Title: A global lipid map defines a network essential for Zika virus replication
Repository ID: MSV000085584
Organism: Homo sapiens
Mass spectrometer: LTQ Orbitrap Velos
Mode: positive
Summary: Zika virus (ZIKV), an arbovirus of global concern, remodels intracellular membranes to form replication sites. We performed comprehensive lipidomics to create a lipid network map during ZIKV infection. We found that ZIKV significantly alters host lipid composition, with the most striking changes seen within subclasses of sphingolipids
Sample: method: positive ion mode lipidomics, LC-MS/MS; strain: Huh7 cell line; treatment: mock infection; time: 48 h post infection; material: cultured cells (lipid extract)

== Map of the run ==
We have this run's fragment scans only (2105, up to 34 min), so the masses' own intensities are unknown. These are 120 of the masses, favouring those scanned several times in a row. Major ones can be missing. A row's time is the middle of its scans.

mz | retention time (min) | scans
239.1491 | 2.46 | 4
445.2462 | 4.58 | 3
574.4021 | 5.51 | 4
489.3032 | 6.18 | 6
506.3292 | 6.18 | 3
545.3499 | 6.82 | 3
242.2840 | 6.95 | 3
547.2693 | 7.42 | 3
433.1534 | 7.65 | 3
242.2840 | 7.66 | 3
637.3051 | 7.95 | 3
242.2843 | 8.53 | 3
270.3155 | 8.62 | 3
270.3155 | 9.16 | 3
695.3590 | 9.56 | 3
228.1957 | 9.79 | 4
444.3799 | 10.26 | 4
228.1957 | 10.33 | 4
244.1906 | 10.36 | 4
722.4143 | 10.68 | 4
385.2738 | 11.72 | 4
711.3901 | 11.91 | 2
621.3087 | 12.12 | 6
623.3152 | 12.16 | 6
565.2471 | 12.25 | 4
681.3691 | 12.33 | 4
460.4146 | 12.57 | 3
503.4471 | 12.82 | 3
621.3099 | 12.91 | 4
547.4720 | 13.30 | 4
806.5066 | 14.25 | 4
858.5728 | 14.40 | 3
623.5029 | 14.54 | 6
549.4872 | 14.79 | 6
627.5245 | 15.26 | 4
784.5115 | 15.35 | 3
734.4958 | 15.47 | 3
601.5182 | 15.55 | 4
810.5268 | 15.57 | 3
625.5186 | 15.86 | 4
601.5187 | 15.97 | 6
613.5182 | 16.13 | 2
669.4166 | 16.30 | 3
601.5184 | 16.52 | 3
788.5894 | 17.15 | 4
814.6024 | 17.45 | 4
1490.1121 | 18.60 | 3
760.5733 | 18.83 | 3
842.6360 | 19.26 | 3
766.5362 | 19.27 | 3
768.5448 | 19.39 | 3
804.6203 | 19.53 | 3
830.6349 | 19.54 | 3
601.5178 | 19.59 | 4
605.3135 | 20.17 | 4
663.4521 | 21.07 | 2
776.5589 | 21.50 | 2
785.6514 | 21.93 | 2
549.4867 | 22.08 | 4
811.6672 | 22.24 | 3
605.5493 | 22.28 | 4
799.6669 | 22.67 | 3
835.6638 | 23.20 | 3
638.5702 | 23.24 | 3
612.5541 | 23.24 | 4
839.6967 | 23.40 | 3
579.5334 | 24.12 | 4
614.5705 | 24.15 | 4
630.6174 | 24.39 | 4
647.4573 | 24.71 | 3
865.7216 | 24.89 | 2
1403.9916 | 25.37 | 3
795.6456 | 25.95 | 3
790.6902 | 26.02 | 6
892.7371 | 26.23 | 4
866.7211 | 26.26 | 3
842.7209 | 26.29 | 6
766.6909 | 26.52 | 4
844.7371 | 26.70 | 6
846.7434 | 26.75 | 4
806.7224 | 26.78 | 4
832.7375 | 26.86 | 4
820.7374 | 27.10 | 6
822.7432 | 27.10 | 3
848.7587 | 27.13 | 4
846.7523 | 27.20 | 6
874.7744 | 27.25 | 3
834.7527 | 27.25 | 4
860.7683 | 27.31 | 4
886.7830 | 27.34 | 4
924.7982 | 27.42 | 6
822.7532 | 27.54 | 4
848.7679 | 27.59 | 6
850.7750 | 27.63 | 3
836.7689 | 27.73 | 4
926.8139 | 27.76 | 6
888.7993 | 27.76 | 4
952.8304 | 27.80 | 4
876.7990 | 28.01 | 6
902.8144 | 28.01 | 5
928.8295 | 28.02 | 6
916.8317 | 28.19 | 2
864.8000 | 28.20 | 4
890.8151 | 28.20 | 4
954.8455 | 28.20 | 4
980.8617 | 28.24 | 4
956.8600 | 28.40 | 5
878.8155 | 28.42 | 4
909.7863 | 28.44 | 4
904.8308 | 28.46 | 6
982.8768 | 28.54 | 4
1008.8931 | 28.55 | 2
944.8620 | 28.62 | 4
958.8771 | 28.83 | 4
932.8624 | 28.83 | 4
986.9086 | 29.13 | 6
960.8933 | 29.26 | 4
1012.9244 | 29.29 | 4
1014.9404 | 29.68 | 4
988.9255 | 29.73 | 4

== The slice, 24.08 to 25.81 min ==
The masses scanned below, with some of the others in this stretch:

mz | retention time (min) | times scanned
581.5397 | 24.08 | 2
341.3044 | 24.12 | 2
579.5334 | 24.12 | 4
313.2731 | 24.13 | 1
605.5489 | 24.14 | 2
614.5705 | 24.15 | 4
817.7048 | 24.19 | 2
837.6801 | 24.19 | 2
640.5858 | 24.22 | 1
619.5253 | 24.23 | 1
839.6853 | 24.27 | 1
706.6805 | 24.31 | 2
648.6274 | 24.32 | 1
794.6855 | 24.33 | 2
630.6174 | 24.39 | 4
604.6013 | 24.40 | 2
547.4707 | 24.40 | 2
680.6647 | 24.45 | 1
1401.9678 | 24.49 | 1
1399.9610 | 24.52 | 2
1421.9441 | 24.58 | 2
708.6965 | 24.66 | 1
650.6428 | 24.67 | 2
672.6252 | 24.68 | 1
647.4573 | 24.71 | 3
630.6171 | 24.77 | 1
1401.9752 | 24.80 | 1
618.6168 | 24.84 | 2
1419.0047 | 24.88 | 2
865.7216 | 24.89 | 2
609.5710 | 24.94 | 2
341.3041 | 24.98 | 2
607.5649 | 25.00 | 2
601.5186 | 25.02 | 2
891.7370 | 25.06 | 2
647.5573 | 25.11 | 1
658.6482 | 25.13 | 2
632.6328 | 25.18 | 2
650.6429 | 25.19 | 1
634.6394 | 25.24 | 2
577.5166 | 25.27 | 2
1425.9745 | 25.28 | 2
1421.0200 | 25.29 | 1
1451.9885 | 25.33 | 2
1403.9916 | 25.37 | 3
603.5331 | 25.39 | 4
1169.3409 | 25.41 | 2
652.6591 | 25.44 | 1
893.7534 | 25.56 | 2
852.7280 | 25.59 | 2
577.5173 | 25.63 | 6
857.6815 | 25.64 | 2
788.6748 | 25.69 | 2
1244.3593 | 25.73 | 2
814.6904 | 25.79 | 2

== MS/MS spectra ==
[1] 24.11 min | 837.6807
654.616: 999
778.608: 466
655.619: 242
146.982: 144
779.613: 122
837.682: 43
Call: Peaks explained: 778.608 C44H86NNaO6P+, 146.982 C2H5NaO4P+. C47H95N2NaO6P+; most likely C47H95N2O6P as [M+Na]+. No structure assigned.

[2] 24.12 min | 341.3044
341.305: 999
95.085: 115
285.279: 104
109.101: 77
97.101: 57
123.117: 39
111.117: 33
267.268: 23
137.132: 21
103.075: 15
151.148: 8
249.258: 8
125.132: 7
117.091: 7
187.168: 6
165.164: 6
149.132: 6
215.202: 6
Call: The ion is C21H41O3+.

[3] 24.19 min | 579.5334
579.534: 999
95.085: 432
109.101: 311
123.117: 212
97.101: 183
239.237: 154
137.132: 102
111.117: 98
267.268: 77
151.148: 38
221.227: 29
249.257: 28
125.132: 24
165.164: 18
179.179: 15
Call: Peaks explained: 109.101 C8H13+, 95.085 C7H11+. The ion is C37H71O4+.

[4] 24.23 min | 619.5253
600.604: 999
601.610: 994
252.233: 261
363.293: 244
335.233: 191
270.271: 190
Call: Likely inorganic or metal-containing ion.

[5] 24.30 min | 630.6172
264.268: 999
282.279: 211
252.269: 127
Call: The ion is C42H80NO2+. Class: Sphingolipids.

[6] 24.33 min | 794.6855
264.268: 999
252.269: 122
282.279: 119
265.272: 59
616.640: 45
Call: C48H92NO7+; most likely C48H93NO8 as [M+H-H2O]+. No structure assigned.

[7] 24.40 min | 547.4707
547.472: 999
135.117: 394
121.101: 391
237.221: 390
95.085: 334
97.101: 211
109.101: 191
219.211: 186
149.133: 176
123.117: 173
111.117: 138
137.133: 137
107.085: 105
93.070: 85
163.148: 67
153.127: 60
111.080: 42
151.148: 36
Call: C35H63O4+; most likely C35H64O5 as [M+H-H2O]+. No structure assigned.

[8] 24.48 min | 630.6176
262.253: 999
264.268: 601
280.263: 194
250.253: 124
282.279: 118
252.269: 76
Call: Level 3: Cer 42:2;O2 | C42H81NO3 | [M+H-H2O]+. Sum composition; the individual chains are not resolved.

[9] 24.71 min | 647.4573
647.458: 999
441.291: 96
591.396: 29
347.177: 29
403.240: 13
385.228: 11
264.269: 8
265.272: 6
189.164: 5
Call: C42H64O3P+; most likely C42H63O3P as [M+H]+. No structure assigned. Class: Benzene and substituted derivatives.
Structure candidates for C42H63O3P [M+H]+, most likely first:
  Irgafos 168, CC(C)(C)c1ccc(OP(Oc2ccc(C(C)(C)C)cc2C(C)(C)C)Oc2ccc(C(C)(C)C)cc2C(C)(C)C)c(C(C)(C)C)c1, p=0.42
  tris(3,5-ditert-butylphenyl) phosphite, CC(C)(C)c1cc(OP(Oc2cc(C(C)(C)C)cc(C(C)(C)C)c2)Oc2cc(C(C)(C)C)cc(C(C)(C)C)c2)cc(C(C)(C)C)c1, p=0.03
  not listed, p=0.55

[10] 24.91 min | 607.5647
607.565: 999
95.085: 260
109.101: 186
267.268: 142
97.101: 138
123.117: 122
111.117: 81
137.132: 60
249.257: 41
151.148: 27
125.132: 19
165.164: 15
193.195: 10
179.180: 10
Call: Fragments: 109.101 C8H13+, 95.085 C7H11+. The ion is C39H75O4+.

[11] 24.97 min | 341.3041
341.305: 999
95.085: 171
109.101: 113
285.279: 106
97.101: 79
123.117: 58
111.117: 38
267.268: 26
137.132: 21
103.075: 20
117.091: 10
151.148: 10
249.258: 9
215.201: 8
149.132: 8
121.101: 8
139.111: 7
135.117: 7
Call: Assigned ions: 285.279 C18H37O2+, 123.117 C9H15+, 111.117 C8H15+, 109.101 C8H13+, 97.101 C7H13+, 95.085 C7H11+. The ion is C21H41O3+. Class: Glycerolipids.

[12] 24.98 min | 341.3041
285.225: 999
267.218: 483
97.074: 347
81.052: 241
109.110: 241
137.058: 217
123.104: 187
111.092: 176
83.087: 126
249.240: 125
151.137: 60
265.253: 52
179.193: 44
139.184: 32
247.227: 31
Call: The ion is C21H41O3+. A better scan would help confirm this. Much of the strong signal is not assigned to this ion.

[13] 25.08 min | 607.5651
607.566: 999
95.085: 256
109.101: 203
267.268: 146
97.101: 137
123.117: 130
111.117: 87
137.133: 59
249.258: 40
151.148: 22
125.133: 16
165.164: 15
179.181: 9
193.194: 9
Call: The ion is C39H75O4+.

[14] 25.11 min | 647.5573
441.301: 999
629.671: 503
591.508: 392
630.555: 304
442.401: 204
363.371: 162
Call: Best ion formula, uncertain: C39H76NaO5+. Another ion of the same compound would help confirm this.

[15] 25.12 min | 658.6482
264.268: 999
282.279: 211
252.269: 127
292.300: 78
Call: Level 3: Cer 18:1;O2/26:1 | C44H85NO3 | [M+H-H2O]+.

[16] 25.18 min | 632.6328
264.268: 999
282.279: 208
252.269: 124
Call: The ion is C42H82NO2+. Class: Sphingolipids.

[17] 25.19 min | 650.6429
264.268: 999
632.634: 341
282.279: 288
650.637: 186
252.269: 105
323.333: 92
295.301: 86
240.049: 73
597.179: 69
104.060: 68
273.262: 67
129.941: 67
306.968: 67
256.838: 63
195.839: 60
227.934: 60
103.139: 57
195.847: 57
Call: Level 3: Cer 18:1;O2/24:0 | C42H83NO3 | [M+H]+. Double-bond positions are not determined.

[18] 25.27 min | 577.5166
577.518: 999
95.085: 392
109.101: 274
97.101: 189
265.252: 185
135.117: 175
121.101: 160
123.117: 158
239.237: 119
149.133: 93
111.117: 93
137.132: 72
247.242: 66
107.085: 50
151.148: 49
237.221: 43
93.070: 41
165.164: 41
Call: Assigned product ions: 265.252 C18H33O+, 135.117 C10H15+, 121.101 C9H13+, 109.101 C8H13+, 97.101 C7H13+, 95.085 C7H11+. The ion is C37H69O4+.

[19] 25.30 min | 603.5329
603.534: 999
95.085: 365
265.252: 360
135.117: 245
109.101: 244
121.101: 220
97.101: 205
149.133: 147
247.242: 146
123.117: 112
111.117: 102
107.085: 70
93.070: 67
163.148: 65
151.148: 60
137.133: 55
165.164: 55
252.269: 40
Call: The ion is C39H71O4+.

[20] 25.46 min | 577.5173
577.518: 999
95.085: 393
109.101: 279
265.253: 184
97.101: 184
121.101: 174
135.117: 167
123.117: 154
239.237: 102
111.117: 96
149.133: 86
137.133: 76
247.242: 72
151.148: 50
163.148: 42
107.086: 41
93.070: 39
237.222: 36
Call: Fragments: 265.253 C18H33O+, 109.101 C8H13+, 95.085 C7H11+. The ion is C37H69O4+. Class: Glycerolipids.

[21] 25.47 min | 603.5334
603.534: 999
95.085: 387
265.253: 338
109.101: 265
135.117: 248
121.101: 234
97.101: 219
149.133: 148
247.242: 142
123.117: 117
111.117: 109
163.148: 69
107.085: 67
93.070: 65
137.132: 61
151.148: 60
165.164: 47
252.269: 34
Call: C39H71O4+; most likely C39H72O5 as [M+H-H2O]+. No structure assigned.

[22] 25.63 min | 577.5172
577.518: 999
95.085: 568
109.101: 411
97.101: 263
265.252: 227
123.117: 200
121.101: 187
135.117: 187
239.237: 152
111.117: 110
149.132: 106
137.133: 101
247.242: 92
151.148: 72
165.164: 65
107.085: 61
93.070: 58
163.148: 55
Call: Fragments: 109.101 C8H13+, 97.101 C7H13+, 95.085 C7H11+. The ion is C37H69O4+.

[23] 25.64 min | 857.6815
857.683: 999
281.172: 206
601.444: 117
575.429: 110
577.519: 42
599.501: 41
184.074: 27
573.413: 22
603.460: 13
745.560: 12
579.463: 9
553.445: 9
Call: C51H94NaO8+; most likely C51H94O8 as [M+Na]+. No structure assigned. Class: Glycerolipids.

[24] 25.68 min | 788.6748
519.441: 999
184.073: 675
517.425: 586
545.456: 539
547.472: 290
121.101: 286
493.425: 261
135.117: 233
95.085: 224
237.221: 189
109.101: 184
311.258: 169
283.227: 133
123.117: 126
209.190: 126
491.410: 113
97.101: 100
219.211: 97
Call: Peaks explained: 547.472 C35H63O4+, 545.456 C35H61O4+, 519.441 C33H59O4+, 517.425 C33H57O4+. [M+NH4]+ of TG 46:4, C49H86O6 (rule-based lipid annotation).

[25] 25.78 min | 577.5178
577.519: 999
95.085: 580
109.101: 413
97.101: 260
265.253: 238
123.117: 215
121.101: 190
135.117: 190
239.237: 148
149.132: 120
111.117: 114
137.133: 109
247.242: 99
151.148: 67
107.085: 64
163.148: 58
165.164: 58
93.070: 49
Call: The ion is C37H69O4+.

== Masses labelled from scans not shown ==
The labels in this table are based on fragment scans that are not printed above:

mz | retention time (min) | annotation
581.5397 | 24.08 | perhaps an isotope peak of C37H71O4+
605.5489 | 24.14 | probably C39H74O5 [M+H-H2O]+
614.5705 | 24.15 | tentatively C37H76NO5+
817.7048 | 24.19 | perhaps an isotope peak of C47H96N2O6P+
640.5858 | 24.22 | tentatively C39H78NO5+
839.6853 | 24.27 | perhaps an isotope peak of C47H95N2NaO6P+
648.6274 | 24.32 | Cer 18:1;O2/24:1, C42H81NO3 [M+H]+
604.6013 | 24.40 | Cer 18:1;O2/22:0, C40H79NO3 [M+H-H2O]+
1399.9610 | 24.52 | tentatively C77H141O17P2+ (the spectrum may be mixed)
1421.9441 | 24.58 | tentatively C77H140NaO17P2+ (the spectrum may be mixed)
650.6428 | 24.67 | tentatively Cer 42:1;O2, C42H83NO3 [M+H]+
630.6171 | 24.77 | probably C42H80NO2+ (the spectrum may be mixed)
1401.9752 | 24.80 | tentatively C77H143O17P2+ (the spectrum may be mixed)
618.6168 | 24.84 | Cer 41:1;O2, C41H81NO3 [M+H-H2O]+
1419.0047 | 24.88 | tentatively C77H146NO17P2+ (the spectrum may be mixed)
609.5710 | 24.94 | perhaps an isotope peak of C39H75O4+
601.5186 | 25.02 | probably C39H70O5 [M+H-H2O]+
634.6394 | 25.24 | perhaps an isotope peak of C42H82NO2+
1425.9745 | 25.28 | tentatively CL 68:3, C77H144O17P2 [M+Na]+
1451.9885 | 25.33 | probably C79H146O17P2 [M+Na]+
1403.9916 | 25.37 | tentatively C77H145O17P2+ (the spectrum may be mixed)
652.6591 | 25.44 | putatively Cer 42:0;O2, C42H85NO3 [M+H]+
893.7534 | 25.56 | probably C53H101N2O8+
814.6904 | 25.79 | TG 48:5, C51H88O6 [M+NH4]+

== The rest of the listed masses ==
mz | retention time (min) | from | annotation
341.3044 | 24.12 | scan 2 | C21H41O3+
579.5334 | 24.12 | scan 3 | C37H71O4+
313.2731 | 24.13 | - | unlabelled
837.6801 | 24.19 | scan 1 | probably C47H95N2O6P [M+Na]+
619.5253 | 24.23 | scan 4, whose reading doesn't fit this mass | unlabelled
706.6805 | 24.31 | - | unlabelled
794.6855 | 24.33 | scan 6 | probably C48H93NO8 [M+H-H2O]+
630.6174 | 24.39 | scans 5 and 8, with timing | probably [M+H-H2O]+ of the molecule that gives 648.6274 (Cer 18:1;O2/24:1)
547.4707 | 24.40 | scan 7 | probably C35H64O5 [M+H-H2O]+
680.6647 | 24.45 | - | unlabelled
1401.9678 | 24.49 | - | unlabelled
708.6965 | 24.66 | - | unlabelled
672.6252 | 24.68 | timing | probably [M+Na]+ of the molecule that gives 650.6428 (tentatively Cer 42:1;O2)
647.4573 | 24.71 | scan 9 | probably C42H63O3P [M+H]+
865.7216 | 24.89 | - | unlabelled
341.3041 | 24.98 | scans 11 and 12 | C21H41O3+
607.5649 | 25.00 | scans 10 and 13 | C39H75O4+
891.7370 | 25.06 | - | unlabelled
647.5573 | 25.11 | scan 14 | tentatively C39H76NaO5+
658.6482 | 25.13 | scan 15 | Cer 18:1;O2/26:1, C44H85NO3 [M+H-H2O]+
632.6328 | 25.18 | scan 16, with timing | probably [M+H-H2O]+ of the molecule that gives 650.6429 (Cer 18:1;O2/24:0)
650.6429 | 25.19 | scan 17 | Cer 18:1;O2/24:0, C42H83NO3 [M+H]+
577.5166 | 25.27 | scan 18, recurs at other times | C37H69O4+ (perhaps background, or a peak's tail)
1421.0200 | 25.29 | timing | probably [M+NH4]+ of the molecule that gives 1425.9745 (tentatively CL 68:3)
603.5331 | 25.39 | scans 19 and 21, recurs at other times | probably C39H72O5 [M+H-H2O]+ (perhaps background, or a peak's tail)
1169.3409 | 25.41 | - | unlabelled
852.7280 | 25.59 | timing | probably [M+NH4]+ of the molecule that gives 857.6815 (C51H94O8)
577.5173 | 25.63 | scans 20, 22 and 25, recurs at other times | C37H69O4+ (perhaps background, or a peak's tail)
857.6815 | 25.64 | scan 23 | probably C51H94O8 [M+Na]+
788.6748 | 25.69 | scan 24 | TG 46:4, C49H86O6 [M+NH4]+
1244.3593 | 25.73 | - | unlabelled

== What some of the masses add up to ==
- At 24.32 min, 2 masses probably come from one molecule, Cer 18:1;O2/24:1 (C42H81NO3): 648.6274 [M+H]+ and 630.6174 [M+H-H2O]+.
- At 24.67 min, 2 masses probably come from one molecule, tentatively Cer 42:1;O2 (C42H83NO3): 650.6428 [M+H]+ and 672.6252 [M+Na]+.
- At 25.19 min, 2 masses probably come from one molecule, Cer 18:1;O2/24:0 (C42H83NO3): 650.6429 [M+H]+ and 632.6328 [M+H-H2O]+.
- At 25.28 min, 2 masses probably come from one molecule, tentatively CL 68:3 (C77H144O17P2): 1425.9745 [M+Na]+ and 1421.0200 [M+NH4]+.
- At 25.64 min, 2 masses probably come from one molecule, C51H94O8: 857.6815 [M+Na]+ and 852.7280 [M+NH4]+.